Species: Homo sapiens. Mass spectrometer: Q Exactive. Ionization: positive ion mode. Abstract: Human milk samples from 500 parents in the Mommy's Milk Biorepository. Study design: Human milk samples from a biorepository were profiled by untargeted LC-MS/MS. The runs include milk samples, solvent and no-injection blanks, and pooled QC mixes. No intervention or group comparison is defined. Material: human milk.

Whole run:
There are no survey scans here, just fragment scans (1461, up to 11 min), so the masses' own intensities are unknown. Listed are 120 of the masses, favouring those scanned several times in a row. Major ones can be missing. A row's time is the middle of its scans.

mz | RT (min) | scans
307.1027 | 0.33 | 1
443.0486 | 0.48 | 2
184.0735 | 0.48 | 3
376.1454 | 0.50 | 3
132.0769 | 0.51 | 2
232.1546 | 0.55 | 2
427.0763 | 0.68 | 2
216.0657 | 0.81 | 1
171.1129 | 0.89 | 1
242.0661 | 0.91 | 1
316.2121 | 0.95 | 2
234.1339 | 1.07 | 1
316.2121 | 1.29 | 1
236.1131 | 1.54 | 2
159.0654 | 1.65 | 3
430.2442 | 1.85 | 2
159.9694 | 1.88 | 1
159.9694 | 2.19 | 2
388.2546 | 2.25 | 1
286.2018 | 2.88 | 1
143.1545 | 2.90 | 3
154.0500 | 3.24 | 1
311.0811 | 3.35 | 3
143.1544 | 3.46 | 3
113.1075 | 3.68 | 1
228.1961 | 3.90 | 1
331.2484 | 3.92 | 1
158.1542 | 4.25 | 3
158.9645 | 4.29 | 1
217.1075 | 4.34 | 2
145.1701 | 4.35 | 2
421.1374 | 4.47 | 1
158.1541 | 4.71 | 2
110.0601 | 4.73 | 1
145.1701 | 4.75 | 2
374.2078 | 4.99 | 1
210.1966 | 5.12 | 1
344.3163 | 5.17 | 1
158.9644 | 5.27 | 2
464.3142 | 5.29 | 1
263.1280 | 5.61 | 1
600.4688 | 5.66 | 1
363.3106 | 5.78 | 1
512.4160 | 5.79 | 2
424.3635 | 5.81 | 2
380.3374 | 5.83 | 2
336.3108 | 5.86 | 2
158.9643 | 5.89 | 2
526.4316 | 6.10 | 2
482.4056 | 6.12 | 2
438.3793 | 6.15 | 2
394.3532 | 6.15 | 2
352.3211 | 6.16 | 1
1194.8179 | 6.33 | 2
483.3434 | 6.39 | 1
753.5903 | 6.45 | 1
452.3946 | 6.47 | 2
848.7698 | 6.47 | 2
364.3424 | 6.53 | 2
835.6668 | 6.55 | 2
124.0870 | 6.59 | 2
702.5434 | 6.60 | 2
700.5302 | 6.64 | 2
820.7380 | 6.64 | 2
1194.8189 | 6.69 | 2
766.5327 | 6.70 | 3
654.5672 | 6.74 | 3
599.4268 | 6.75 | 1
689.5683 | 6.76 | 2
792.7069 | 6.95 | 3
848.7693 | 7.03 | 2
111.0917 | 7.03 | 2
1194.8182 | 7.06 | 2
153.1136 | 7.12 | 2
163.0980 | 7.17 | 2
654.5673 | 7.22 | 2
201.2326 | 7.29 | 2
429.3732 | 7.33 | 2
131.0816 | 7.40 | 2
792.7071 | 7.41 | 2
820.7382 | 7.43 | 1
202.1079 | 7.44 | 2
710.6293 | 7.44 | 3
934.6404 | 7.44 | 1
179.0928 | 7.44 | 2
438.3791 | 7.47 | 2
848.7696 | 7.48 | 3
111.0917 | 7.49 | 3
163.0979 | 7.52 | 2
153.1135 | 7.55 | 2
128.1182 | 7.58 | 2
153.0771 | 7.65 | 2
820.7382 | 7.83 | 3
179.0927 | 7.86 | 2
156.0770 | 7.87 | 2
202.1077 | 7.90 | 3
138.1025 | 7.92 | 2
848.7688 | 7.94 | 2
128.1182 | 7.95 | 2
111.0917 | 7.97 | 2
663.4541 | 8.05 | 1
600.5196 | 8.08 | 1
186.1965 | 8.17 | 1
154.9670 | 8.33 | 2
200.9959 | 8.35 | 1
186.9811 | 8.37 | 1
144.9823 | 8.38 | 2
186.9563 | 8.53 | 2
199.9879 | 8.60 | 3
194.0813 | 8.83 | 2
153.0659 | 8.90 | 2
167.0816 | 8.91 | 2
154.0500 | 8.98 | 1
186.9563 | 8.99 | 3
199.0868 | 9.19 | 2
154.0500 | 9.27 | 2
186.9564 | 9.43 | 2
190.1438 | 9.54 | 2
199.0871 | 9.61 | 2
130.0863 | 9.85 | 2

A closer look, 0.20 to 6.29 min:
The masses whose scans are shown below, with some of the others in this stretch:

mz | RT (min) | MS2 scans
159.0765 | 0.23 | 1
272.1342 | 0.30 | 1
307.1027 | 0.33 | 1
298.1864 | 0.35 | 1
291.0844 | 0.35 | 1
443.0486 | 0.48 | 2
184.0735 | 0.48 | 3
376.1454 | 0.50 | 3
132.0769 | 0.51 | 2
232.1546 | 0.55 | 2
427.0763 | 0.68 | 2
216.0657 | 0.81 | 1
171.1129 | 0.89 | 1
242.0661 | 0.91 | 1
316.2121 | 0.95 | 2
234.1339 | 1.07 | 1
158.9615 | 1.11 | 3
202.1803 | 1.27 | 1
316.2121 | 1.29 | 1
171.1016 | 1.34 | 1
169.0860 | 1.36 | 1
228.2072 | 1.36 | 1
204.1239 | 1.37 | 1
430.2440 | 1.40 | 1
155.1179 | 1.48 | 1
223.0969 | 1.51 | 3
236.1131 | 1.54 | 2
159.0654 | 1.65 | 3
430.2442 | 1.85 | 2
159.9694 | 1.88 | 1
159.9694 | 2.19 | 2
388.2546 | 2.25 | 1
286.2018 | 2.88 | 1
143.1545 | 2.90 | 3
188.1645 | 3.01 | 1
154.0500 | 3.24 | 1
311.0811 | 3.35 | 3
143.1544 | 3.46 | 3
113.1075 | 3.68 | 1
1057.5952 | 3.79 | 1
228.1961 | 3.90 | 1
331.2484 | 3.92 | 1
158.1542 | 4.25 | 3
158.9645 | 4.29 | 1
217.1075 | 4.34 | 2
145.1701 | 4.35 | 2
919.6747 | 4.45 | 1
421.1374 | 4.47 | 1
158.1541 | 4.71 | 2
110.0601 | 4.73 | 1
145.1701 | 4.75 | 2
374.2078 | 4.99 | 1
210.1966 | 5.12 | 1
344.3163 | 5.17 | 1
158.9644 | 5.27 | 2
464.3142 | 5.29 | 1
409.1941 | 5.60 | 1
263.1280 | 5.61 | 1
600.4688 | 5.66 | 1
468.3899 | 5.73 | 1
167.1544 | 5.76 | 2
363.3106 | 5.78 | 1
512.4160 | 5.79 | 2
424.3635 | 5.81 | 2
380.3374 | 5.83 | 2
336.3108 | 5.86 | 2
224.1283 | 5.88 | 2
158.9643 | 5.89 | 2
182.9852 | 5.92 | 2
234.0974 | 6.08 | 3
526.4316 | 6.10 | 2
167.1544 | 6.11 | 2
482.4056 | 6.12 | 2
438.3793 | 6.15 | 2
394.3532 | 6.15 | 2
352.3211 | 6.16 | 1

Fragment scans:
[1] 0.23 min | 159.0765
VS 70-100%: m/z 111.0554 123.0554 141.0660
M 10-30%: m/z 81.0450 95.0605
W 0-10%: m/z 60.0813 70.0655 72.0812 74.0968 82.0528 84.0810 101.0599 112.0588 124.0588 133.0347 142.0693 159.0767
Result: [M+H]+ of C6H10N2O3, probably 1-(1H-imidazol-4-yl)propane-1,2,3-triol, OCC(O)C(O)c1c[nH]cn1. Confidence 0.74.
Annotated peaks:
  81.0450: C4H5N2+ loss of C2H6O3
  95.0605: C5H7N2+ loss of CH2O2 + H2O
  101.0599: C5H9O2+ loss of CH2N2O
  111.0554: C5H7N2O+ loss of CH4O2
  123.0554: C6H7N2O+ loss of 2 H2O
  141.0660: C6H9N2O2+ loss of H2O
  159.0767: C6H11N2O3+ (precursor)
Structure candidates for C6H10N2O3 [M+H]+, most likely first:
  1-(1H-imidazol-4-yl)propane-1,2,3-triol, OCC(O)C(O)c1c[nH]cn1 (0.74)
  other (0.26)

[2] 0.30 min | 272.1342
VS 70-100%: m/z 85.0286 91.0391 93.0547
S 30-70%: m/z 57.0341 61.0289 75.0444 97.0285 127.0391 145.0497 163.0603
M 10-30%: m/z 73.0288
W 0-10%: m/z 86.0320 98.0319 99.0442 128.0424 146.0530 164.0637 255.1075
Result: [M+NH4]+ of C9H18O8; a weak lead is 2-(alpha-galactosyl)glycerol, OCC(CO)OC1OC(CO)C(O)C(O)C1O or something close to it. Confidence 0.61.
Annotated peaks:
  57.0341: C3H5O+
  61.0289: C2H5O2+
  73.0288: C3H5O2+
  75.0444: C3H7O2+
  85.0286: C4H5O2+
  91.0391: C3H7O3+
  93.0547: C3H9O3+
  97.0285: C5H5O2+
  99.0442: C5H7O2+
  127.0391: C6H7O3+
  145.0497: C6H9O4+
  163.0603: C6H11O5+
  255.1075: C9H19O8+ loss of NH3

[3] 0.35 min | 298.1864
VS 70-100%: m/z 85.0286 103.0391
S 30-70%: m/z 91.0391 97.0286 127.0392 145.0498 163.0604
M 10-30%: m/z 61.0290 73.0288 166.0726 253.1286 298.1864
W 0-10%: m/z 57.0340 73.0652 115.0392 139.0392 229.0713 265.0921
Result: Tentative composition C12H28NO7+. Confidence 0.57.
Annotated peaks:
  57.0340: C3H5O+
  61.0290: C2H5O2+
  73.0288: C3H5O2+
  73.0652: C4H9O+
  85.0286: C4H5O2+
  91.0391: C3H7O3+
  97.0286: C5H5O2+
  103.0391: C4H7O3+
  115.0392: C5H7O3+
  127.0392: C6H7O3+
  139.0392: C7H7O3+
  145.0498: C6H9O4+
  163.0604: C6H11O5+
  253.1286: C10H21O7+ loss of C2H7N
  298.1864: C12H28NO7+ (precursor)
Structure candidates for C12H24O7 [M+NH4]+, most likely first:
  2-(2-hydroxyhexoxy)-6-(hydroxymethyl)oxane-3,4,5-triol, CCCCC(O)COC1OC(CO)C(O)C(O)C1O (0.04)
  2-(6-hydroxyhexoxy)-6-(hydroxymethyl)oxane-3,4,5-triol, OCCCCCCOC1OC(CO)C(O)C(O)C1O (in silico) (0.04)
  2-(5-hydroxyhexoxy)-6-(hydroxymethyl)oxane-3,4,5-triol, CC(O)CCCCOC1OC(CO)C(O)C(O)C1O (0.03)
  other (0.89)

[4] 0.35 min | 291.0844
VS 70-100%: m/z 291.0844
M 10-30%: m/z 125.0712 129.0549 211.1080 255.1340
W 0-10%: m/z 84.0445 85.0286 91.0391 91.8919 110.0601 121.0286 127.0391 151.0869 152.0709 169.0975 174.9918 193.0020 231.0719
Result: The ion is C10H20KO7+. This ion alone may not settle the call.

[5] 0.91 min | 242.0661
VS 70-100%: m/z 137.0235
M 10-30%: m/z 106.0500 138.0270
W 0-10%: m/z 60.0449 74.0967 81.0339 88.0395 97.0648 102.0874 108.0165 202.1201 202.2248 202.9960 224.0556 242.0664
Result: [M+H]+ of C10H11NO6; best candidate, uncertain: N-(2,3-Dihydroxybenzoyl)-serine, O=C(NC(CO)C(=O)O)c1cccc(O)c1O. Confidence 0.51.
Annotated peaks:
  60.0449: C2H6NO+
  88.0395: C3H6NO2+
  106.0500: C3H8NO3+
  137.0235: C7H5O3+
  242.0664: C10H12NO6+ (precursor)
Structure candidates for C10H11NO6 [M+H]+, most likely first:
  N-(2,3-Dihydroxybenzoyl)-serine, O=C(NC(CO)C(=O)O)c1cccc(O)c1O (0.51)
  2-[(2,4-dihydroxybenzoyl)amino]-3-hydroxypropanoic acid, O=C(NC(CO)C(=O)O)c1ccc(O)cc1O (0.14)
  2-[(2,6-dihydroxybenzoyl)amino]-3-hydroxypropanoic acid, O=C(NC(CO)C(=O)O)c1c(O)cccc1O (0.07)
  other (0.28)

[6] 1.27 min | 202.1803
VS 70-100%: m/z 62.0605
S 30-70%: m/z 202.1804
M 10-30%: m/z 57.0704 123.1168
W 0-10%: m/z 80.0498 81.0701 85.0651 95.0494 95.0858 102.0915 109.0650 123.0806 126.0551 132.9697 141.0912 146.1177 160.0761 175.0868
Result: [M+H]+ of C11H23NO2; a weak lead is 4-Hydroxy-1-(2-hydroxyethyl)-2,2,6,6-tetramethylpiperidine, CC1(C)CC(O)CC(C)(C)N1CCO or something close to it. Confidence 0.50.
Annotated peaks:
  57.0704: C4H9+
  62.0605: C2H8NO+
  80.0498: C5H6N+
  81.0701: C6H9+
  85.0651: C5H9O+
  95.0494: C6H7O+
  95.0858: C7H11+
  102.0915: C5H12NO+
  109.0650: C7H9O+
  123.1168: C9H15+
  146.1177: C7H16NO2+ loss of C4H8
  202.1804: C11H24NO2+ (precursor)
Structure candidates for C11H23NO2 [M+H]+, most likely first:
  4-Hydroxy-1-(2-hydroxyethyl)-2,2,6,6-tetramethylpiperidine, CC1(C)CC(O)CC(C)(C)N1CCO (0.22)
  N-(2-hydroxyethyl)nonanamide, CCCCCCCCC(=O)NCCO (0.07)
  other (0.71)

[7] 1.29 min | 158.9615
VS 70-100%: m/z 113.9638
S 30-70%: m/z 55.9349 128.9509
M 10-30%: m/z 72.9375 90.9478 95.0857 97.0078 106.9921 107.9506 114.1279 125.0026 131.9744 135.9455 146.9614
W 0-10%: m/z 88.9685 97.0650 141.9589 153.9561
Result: Likely salt cluster ion. Confidence 0.80.

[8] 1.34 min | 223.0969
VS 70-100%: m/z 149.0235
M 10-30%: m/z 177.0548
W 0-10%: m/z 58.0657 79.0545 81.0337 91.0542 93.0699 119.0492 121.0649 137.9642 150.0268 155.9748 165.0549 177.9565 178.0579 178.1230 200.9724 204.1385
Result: [M+H]+ of C12H14O4; probably Diethyl phthalate, CCOC(=O)c1ccccc1C(=O)OCC or a near isomer. Confidence 0.79. Class: Benzene and substituted derivatives.
Annotated peaks:
  93.0699: C7H9+
  119.0492: C8H7O+
  121.0649: C8H9O+
  149.0235: C8H5O3+ loss of C4H10O
  165.0549: C9H9O3+ loss of C3H6O
  177.0548: C10H9O3+ loss of C2H6O
Structure candidates for C12H14O4 [M+H]+, most likely first:
  Diethyl phthalate, CCOC(=O)c1ccccc1C(=O)OCC (0.48)
  other (0.52)

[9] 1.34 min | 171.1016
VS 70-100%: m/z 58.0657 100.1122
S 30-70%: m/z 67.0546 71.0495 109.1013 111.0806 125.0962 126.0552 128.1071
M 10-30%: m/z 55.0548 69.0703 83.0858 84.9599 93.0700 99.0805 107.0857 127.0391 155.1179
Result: Likely formula C9H14O3 ([M+H]+, ion C9H15O3+).

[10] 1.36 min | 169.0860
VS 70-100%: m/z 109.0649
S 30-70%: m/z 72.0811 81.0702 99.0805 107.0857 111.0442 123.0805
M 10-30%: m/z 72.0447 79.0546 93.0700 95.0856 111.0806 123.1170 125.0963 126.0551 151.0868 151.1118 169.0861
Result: Likely formula C9H12O3 ([M+H]+, ion C9H13O3+). Confidence 0.75.
Annotated peaks:
  79.0546: C6H7+ loss of C3H6O3
  81.0702: C6H9+ loss of C3H4O3
  93.0700: C7H9+ loss of C2H4O3
  95.0856: C7H11+ loss of C2H2O3
  99.0805: C6H11O+ loss of C3H2O2
  107.0857: C8H11+ loss of CH2O3
  109.0649: C7H9O+ loss of C2H4O2
  111.0442: C6H7O2+ loss of C3H6O
  111.0806: C7H11O+ loss of C2H2O2
  123.0805: C8H11O+ loss of CH2O2
  125.0963: C8H13O+ loss of CO2
  169.0861: C9H13O3+ (precursor)
Structure candidates for C9H12O3 [M+H]+, most likely first:
  methylhexahydrophthalic anhydride, CC12CCCCC1C(=O)OC2=O (0.10)
  9-methyl-2-oxaspiro[4.4]nonane-1,3-dione, CC1CCCC12CC(=O)OC2=O (0.05)
  5-methyl-3a,4,5,6,7,7a-hexahydro-2-benzofuran-1,3-dione, CC1CCC2C(=O)OC(=O)C2C1 (0.04)
  other (0.81)

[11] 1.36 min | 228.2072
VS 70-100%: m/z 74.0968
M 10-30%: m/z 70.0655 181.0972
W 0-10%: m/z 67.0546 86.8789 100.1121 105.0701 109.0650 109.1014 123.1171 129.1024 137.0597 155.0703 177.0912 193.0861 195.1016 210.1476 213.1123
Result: Candidate ion formulas, none certain: C12H26N3O+, score 0.27. Small ions: 129.1024 C6H13N2O+, 109.1014 C8H13+, 74.0968 C4H12N+, 70.0655 C4H8N+. Often a marker: 70.0655 (proline immonium); isomers are possible.

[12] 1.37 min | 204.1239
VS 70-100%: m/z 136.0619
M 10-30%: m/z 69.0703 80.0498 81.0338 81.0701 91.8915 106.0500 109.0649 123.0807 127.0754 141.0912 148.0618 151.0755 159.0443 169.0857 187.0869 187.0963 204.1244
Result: Tentative composition C9H18NO4+. A better scan would help confirm this. Confidence 0.78.
Annotated peaks:
  69.0703: C5H9+
  80.0498: C5H6N+
  81.0338: C5H5O+
  81.0701: C6H9+
  106.0500: C3H8NO3+ loss of C6H10O
  109.0649: C7H9O+
  123.0807: C8H11O+
  127.0754: C7H11O2+ loss of C2H7NO2
  141.0912: C8H13O2+ loss of CH5NO2
  151.0755: C9H11O2+ loss of 2 H2O + NH3
  169.0857: C9H13O3+ loss of H2O + NH3
  187.0963: C9H15O4+ loss of NH3
  204.1244: C9H18NO4+ (precursor)

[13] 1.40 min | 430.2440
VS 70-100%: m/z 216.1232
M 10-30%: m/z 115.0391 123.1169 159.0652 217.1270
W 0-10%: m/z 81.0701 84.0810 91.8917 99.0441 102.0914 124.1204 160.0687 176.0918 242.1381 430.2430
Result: [M+H]+ of C21H35NO8, probably COC(=O)CCC(=O)OCCN1C(C)(C)CC(OC(=O)CCC(=O)OC)CC1(C)C. Confidence 0.78. Class: Carboxylic acids and derivatives.
Annotated peaks:
  81.0701: C6H9+
  84.0810: C5H10N+ tetrahydropyridinium (piperidine type)
  99.0441: C5H7O2+
  102.0914: C5H12NO+
  115.0391: C5H7O3+
  123.1169: C9H15+
  159.0652: C7H11O4+
  216.1232: C10H18NO4+
  430.2430: C21H36NO8+ (precursor)
Structure candidates for C21H35NO8 [M+H]+, most likely first:
  COC(=O)CCC(=O)OCCN1C(C)(C)CC(OC(=O)CCC(=O)OC)CC1(C)C (0.78)
  other (0.22)

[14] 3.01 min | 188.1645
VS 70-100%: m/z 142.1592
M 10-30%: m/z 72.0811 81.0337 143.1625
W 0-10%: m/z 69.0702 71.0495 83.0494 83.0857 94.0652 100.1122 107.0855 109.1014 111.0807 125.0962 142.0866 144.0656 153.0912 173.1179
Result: Likely formula C10H21NO2 ([M+H]+, ion C10H22NO2+). Confidence 0.88.
Annotated peaks:
  69.0702: C5H9+
  72.0811: C4H10N+
  81.0337: C5H5O+
  83.0857: C6H11+
  94.0652: C6H8N+
  100.1122: C6H14N+ loss of C4H8O2
  109.1014: C8H13+
  125.0962: C8H13O+
  142.1592: C9H20N+ loss of CH2O2

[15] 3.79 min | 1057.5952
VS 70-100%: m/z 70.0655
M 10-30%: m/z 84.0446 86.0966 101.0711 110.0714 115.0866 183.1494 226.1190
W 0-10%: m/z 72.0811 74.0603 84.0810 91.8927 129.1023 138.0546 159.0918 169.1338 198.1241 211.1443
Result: Small ions: 169.1338 C9H17N2O+, 129.1023 C6H13N2O+, 115.0866 C5H11N2O+, 110.0714 C5H8N3+, 101.0711 C4H9N2O+, 86.0966 C5H12N+, 84.0446 C4H6NO+, 72.0811 C4H10N+, 70.0655 C4H8N+. Often a marker: 86.0966 (leucine or isoleucine immonium), 84.0446 (glutamate or glutamine fragment), 70.0655 (proline immonium); isomers are possible.

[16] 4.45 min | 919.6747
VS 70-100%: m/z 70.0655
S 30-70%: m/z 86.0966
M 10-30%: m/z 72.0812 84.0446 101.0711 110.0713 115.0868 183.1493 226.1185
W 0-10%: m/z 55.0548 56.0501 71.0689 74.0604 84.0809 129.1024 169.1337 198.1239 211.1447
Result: Small ions: 115.0868 C5H11N2O+, 110.0713 C5H8N3+, 101.0711 C4H9N2O+, 86.0966 C5H12N+, 84.0446 C4H6NO+, 72.0812 C4H10N+, 70.0655 C4H8N+. Often a marker: 86.0966 (leucine or isoleucine immonium), 84.0446 (glutamate or glutamine fragment), 70.0655 (proline immonium); isomers are possible.

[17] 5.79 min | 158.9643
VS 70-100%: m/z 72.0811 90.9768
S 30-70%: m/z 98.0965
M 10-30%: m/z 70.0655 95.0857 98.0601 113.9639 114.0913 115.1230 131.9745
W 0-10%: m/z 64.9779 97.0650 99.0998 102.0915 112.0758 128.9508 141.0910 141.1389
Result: Likely salt cluster ion. A better scan would help confirm this. Confidence 0.78.

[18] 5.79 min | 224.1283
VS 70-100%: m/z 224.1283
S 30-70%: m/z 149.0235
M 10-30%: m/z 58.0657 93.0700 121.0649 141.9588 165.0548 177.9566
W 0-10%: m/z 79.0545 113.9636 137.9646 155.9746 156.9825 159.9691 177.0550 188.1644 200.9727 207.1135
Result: Tentative composition C12H18NO3+.

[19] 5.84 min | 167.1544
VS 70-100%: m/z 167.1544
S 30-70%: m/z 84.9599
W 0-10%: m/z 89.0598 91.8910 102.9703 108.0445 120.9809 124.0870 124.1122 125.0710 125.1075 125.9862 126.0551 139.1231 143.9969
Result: Tentative composition C10H19N2+. May be an in-source fragment.

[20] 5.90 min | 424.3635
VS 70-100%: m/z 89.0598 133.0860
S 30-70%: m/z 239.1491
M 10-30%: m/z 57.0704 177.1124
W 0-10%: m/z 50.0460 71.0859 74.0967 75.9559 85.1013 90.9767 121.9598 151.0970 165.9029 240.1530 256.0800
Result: [M+NH4]+ of C22H46O6; probably Laureth-5, CCCCCCCCCCCCOCCOCCOCCOCCOCCO or a near isomer. Confidence 0.77. Class: Organooxygen compounds.
Annotated peaks:
  57.0704: C4H9+
  71.0859: C5H11+
  151.0970: C6H15O4+
  239.1491: C10H23O6+
Structure candidates for C22H46O6 [M+NH4]+, most likely first:
  Laureth-5, CCCCCCCCCCCCOCCOCCOCCOCCOCCO (0.48)
  CCCCCCCCCCC(C)OCCOCCOCCOCCOCCO (0.17)
  CCCCCCCCCC(CC)OCCOCCOCCOCCOCCO (0.09)
  CCCCCCCC(CCCC)OCCOCCOCCOCCOCCO (0.04)
  other (0.22)

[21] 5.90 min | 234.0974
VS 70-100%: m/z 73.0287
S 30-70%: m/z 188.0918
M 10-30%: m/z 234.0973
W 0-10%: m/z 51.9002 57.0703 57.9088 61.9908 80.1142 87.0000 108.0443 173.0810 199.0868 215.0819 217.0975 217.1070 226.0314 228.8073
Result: The ion is C9H16NO6+. A better scan would help confirm this. Confidence 0.95.
Annotated peaks:
  73.0287: C3H5O2+
  188.0918: C8H14NO4+ loss of CH2O2
  234.0973: C9H16NO6+ (precursor)
Structure candidates for C9H15NO6 [M+H]+, most likely first:
  2-[bis(2-formyloxyethyl)amino]ethyl formate, O=COCCN(CCOC=O)CCOC=O (0.15)
  2-[(1-carboxy-2-methylpropyl)amino]butanedioic acid, CC(C)C(NC(CC(=O)O)C(=O)O)C(=O)O (0.04)
  2-[[(1S)-1-carboxyethyl]amino]hexanedioic acid, CC(NC(CCCC(=O)O)C(=O)O)C(=O)O (0.03)
  other (0.78)

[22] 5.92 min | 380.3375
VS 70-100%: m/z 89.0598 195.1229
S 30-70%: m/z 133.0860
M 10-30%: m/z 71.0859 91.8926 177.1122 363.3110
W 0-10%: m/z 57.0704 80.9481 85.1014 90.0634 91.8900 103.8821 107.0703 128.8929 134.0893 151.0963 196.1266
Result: [M+NH4]+ of C20H42O5; a weak lead is 3,6,9,12-Tetraoxatetracosan-1-ol, CCCCCCCCCCCCOCCOCCOCCOCCO or something close to it. Confidence 0.68.
Annotated peaks:
  57.0704: C4H9+
  71.0859: C5H11+
  85.1014: C6H13+
  107.0703: C4H11O3+
  151.0963: C6H15O4+
  195.1229: C8H19O5+
  363.3110: C20H43O5+ loss of NH3

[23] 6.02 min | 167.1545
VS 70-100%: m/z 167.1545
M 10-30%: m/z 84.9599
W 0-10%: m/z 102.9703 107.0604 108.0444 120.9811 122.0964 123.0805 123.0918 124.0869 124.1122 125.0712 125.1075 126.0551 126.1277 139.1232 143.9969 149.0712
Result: Tentative composition C10H19N2+. May be an in-source fragment.

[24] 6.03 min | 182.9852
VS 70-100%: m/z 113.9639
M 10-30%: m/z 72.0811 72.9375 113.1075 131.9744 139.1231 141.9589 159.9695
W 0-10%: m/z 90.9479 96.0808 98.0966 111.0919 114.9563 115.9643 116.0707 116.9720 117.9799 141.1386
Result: Likely inorganic or metal-containing ion. Confidence 0.80.

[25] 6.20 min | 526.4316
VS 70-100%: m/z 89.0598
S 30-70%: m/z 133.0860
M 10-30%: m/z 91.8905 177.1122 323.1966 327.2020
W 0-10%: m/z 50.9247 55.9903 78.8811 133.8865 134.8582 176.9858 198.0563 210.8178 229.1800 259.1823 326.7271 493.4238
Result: [M+NH4]+ of C27H56O8; a weak lead is CCCCCCCCCCCCCOCCOCCOCCOCCOCCOCCOCCO or something close to it. A better scan would help confirm this. Confidence 0.65.
Annotated peaks:
  229.1800: C13H25O3+
  327.2020: C14H31O8+

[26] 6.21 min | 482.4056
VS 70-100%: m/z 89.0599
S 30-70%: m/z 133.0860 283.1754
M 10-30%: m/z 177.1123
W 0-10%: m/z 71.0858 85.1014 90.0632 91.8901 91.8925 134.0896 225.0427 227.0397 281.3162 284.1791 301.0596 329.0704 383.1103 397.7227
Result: Likely formula C25H52O7 ([M+NH4]+, ion C25H56NO7+). Confidence 0.86.
Annotated peaks:
  71.0858: C5H11+
  283.1754: C12H27O7+
Structure candidates for C25H52O7 [M+NH4]+, most likely first:
  CCCCCCCCCCCCCOCCOCCOCCOCCOCCOCCO (0.27)
  CCCCCCCCCCCC(C)OCCOCCOCCOCCOCCOCCO (in silico) (0.08)
  other (0.65)

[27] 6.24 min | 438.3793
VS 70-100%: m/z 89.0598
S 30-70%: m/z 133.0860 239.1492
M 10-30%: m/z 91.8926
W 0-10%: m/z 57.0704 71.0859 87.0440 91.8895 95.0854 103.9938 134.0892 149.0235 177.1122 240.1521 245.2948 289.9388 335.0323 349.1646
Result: Likely formula C23H48O6 ([M+NH4]+, ion C23H52NO6+). Confidence 0.88.
Annotated peaks:
  57.0704: C4H9+
  71.0859: C5H11+
  239.1492: C10H23O6+
Structure candidates for C23H48O6 [M+NH4]+, most likely first:
  2-[2-[2-[2-(2-tridecoxyethoxy)ethoxy]ethoxy]ethoxy]ethanol, CCCCCCCCCCCCCOCCOCCOCCOCCOCCO (0.13)
  CCCCCCCCCCCC(C)OCCOCCOCCOCCOCCO (in silico) (0.08)
  CCCCCCCC(CCCCC)OCCOCCOCCOCCOCCO (0.03)
  other (0.76)

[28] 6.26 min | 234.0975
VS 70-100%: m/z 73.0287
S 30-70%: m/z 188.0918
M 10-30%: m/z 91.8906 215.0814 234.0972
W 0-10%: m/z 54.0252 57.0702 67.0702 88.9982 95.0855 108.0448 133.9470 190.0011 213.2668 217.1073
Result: Likely formula C9H15NO6 ([M+H]+, ion C9H16NO6+). Confidence 0.84. Class: Carboxylic acids and derivatives.
Annotated peaks:
  57.0702: C4H9+
  73.0287: C3H5O2+
  95.0855: C7H11+
  108.0448: C6H6NO+
  188.0918: C8H14NO4+ loss of CH2O2
  234.0972: C9H16NO6+ (precursor)
Structure candidates for C9H15NO6 [M+H]+, most likely first:
  2-[bis(2-formyloxyethyl)amino]ethyl formate, O=COCCN(CCOC=O)CCOC=O (0.46)
  3-[bis(2-formyloxyethyl)amino]propanoic acid, O=COCCN(CCOC=O)CCC(=O)O (0.04)
  other (0.50)

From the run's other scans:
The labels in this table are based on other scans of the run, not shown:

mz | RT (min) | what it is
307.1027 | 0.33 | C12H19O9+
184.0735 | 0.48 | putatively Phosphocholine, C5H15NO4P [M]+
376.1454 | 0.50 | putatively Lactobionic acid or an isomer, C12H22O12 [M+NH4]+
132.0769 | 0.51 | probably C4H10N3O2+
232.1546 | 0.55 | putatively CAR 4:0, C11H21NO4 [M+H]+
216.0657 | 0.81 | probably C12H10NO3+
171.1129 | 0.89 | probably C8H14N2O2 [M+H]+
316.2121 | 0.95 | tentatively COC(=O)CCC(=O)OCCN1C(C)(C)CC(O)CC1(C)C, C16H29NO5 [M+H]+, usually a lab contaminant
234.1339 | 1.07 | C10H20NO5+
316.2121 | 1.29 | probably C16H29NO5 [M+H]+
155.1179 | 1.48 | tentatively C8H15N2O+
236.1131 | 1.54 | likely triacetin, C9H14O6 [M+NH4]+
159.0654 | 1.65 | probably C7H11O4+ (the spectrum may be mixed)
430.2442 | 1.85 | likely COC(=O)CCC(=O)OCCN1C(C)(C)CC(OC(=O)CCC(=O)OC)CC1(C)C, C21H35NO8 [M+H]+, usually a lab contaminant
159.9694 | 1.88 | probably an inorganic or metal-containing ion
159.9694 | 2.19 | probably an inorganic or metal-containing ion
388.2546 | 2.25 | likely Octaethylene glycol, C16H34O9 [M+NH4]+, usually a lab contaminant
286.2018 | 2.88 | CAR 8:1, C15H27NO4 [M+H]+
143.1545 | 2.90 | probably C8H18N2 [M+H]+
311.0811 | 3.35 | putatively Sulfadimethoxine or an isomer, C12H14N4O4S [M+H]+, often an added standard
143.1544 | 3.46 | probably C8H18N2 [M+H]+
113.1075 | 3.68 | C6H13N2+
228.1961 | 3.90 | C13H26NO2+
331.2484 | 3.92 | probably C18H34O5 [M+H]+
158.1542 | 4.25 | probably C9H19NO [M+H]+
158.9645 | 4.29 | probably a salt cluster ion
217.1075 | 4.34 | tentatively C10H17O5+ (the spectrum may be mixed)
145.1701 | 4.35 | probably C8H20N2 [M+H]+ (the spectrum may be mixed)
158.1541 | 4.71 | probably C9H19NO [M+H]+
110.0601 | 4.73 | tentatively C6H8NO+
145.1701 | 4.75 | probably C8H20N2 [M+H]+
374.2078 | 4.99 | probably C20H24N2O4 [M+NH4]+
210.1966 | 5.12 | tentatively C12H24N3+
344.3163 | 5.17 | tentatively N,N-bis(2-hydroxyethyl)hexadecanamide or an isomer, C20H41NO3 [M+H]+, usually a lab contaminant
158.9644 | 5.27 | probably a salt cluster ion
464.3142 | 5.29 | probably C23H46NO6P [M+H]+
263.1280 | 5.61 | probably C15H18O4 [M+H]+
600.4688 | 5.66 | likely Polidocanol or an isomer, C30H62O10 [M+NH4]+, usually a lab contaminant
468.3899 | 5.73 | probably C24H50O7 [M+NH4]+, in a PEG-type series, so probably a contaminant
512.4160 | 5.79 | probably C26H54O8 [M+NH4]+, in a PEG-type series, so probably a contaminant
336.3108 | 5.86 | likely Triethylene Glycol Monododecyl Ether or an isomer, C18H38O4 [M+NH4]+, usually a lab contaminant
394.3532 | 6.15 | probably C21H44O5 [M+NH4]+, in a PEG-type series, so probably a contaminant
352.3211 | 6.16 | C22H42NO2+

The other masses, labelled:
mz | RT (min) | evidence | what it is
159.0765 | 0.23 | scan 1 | likely 1-(1H-imidazol-4-yl)propane-1,2,3-triol, C6H10N2O3 [M+H]+
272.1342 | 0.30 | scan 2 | tentatively 2-(alpha-galactosyl)glycerol or an isomer, C9H18O8 [M+NH4]+
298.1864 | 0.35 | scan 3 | tentatively C12H28NO7+
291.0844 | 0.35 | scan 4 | probably C10H20KO7+
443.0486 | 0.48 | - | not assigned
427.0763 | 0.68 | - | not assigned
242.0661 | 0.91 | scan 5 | tentatively N-(2,3-Dihydroxybenzoyl)-serine, C10H11NO6 [M+H]+
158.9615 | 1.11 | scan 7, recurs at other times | probably a salt cluster ion (perhaps background, or a peak's tail)
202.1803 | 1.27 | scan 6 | tentatively 4-Hydroxy-1-(2-hydroxyethyl)-2,2,6,6-tetramethylpiperidine or an isomer, C11H23NO2 [M+H]+, usually a lab contaminant
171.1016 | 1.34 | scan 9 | probably C9H14O3 [M+H]+
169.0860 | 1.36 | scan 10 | probably C9H12O3 [M+H]+
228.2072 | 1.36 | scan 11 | not assigned
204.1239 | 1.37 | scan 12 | tentatively C9H18NO4+
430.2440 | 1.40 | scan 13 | likely COC(=O)CCC(=O)OCCN1C(C)(C)CC(OC(=O)CCC(=O)OC)CC1(C)C, C21H35NO8 [M+H]+, usually a lab contaminant
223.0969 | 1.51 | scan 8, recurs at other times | likely Diethyl phthalate or an isomer, C12H14O4 [M+H]+, usually a lab contaminant (perhaps background, or a peak's tail)
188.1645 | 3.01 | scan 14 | probably C10H21NO2 [M+H]+
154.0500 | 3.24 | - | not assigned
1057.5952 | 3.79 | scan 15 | not assigned
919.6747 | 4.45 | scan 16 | not assigned
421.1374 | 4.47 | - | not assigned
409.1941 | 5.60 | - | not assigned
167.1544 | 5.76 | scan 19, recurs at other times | tentatively C10H19N2+ (perhaps background, or a peak's tail)
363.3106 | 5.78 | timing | probably [M+H]+ of the molecule that gives 380.3374 (tentatively 3,6,9,12-Tetraoxatetracosan-1-ol or an isomer), usually a lab contaminant
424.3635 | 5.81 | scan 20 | likely Laureth-5 or an isomer, C22H46O6 [M+NH4]+, usually a lab contaminant
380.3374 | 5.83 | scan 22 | tentatively 3,6,9,12-Tetraoxatetracosan-1-ol or an isomer, C20H42O5 [M+NH4]+, usually a lab contaminant
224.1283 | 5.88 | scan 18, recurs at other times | tentatively C12H18NO3+ (perhaps background, or a peak's tail)
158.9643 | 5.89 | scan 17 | probably a salt cluster ion
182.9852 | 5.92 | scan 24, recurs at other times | probably an inorganic or metal-containing ion (perhaps background, or a peak's tail)
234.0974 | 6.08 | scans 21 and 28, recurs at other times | probably C9H15NO6 [M+H]+ (perhaps background, or a peak's tail)
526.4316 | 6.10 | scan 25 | tentatively CCCCCCCCCCCCCOCCOCCOCCOCCOCCOCCOCCO or an isomer, C27H56O8 [M+NH4]+, usually a lab contaminant
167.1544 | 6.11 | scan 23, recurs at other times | tentatively C10H19N2+ (perhaps background, or a peak's tail)
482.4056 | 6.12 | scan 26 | probably C25H52O7 [M+NH4]+, in a PEG-type series, so probably a contaminant
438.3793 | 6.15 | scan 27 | probably C23H48O6 [M+NH4]+, in a PEG-type series, so probably a contaminant

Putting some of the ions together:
- At 5.83 min, 2 masses probably come from one molecule, tentatively 3,6,9,12-Tetraoxatetracosan-1-ol or an isomer (C20H42O5), usually a lab contaminant: 380.3374 [M+NH4]+ and 363.3106 [M+H]+.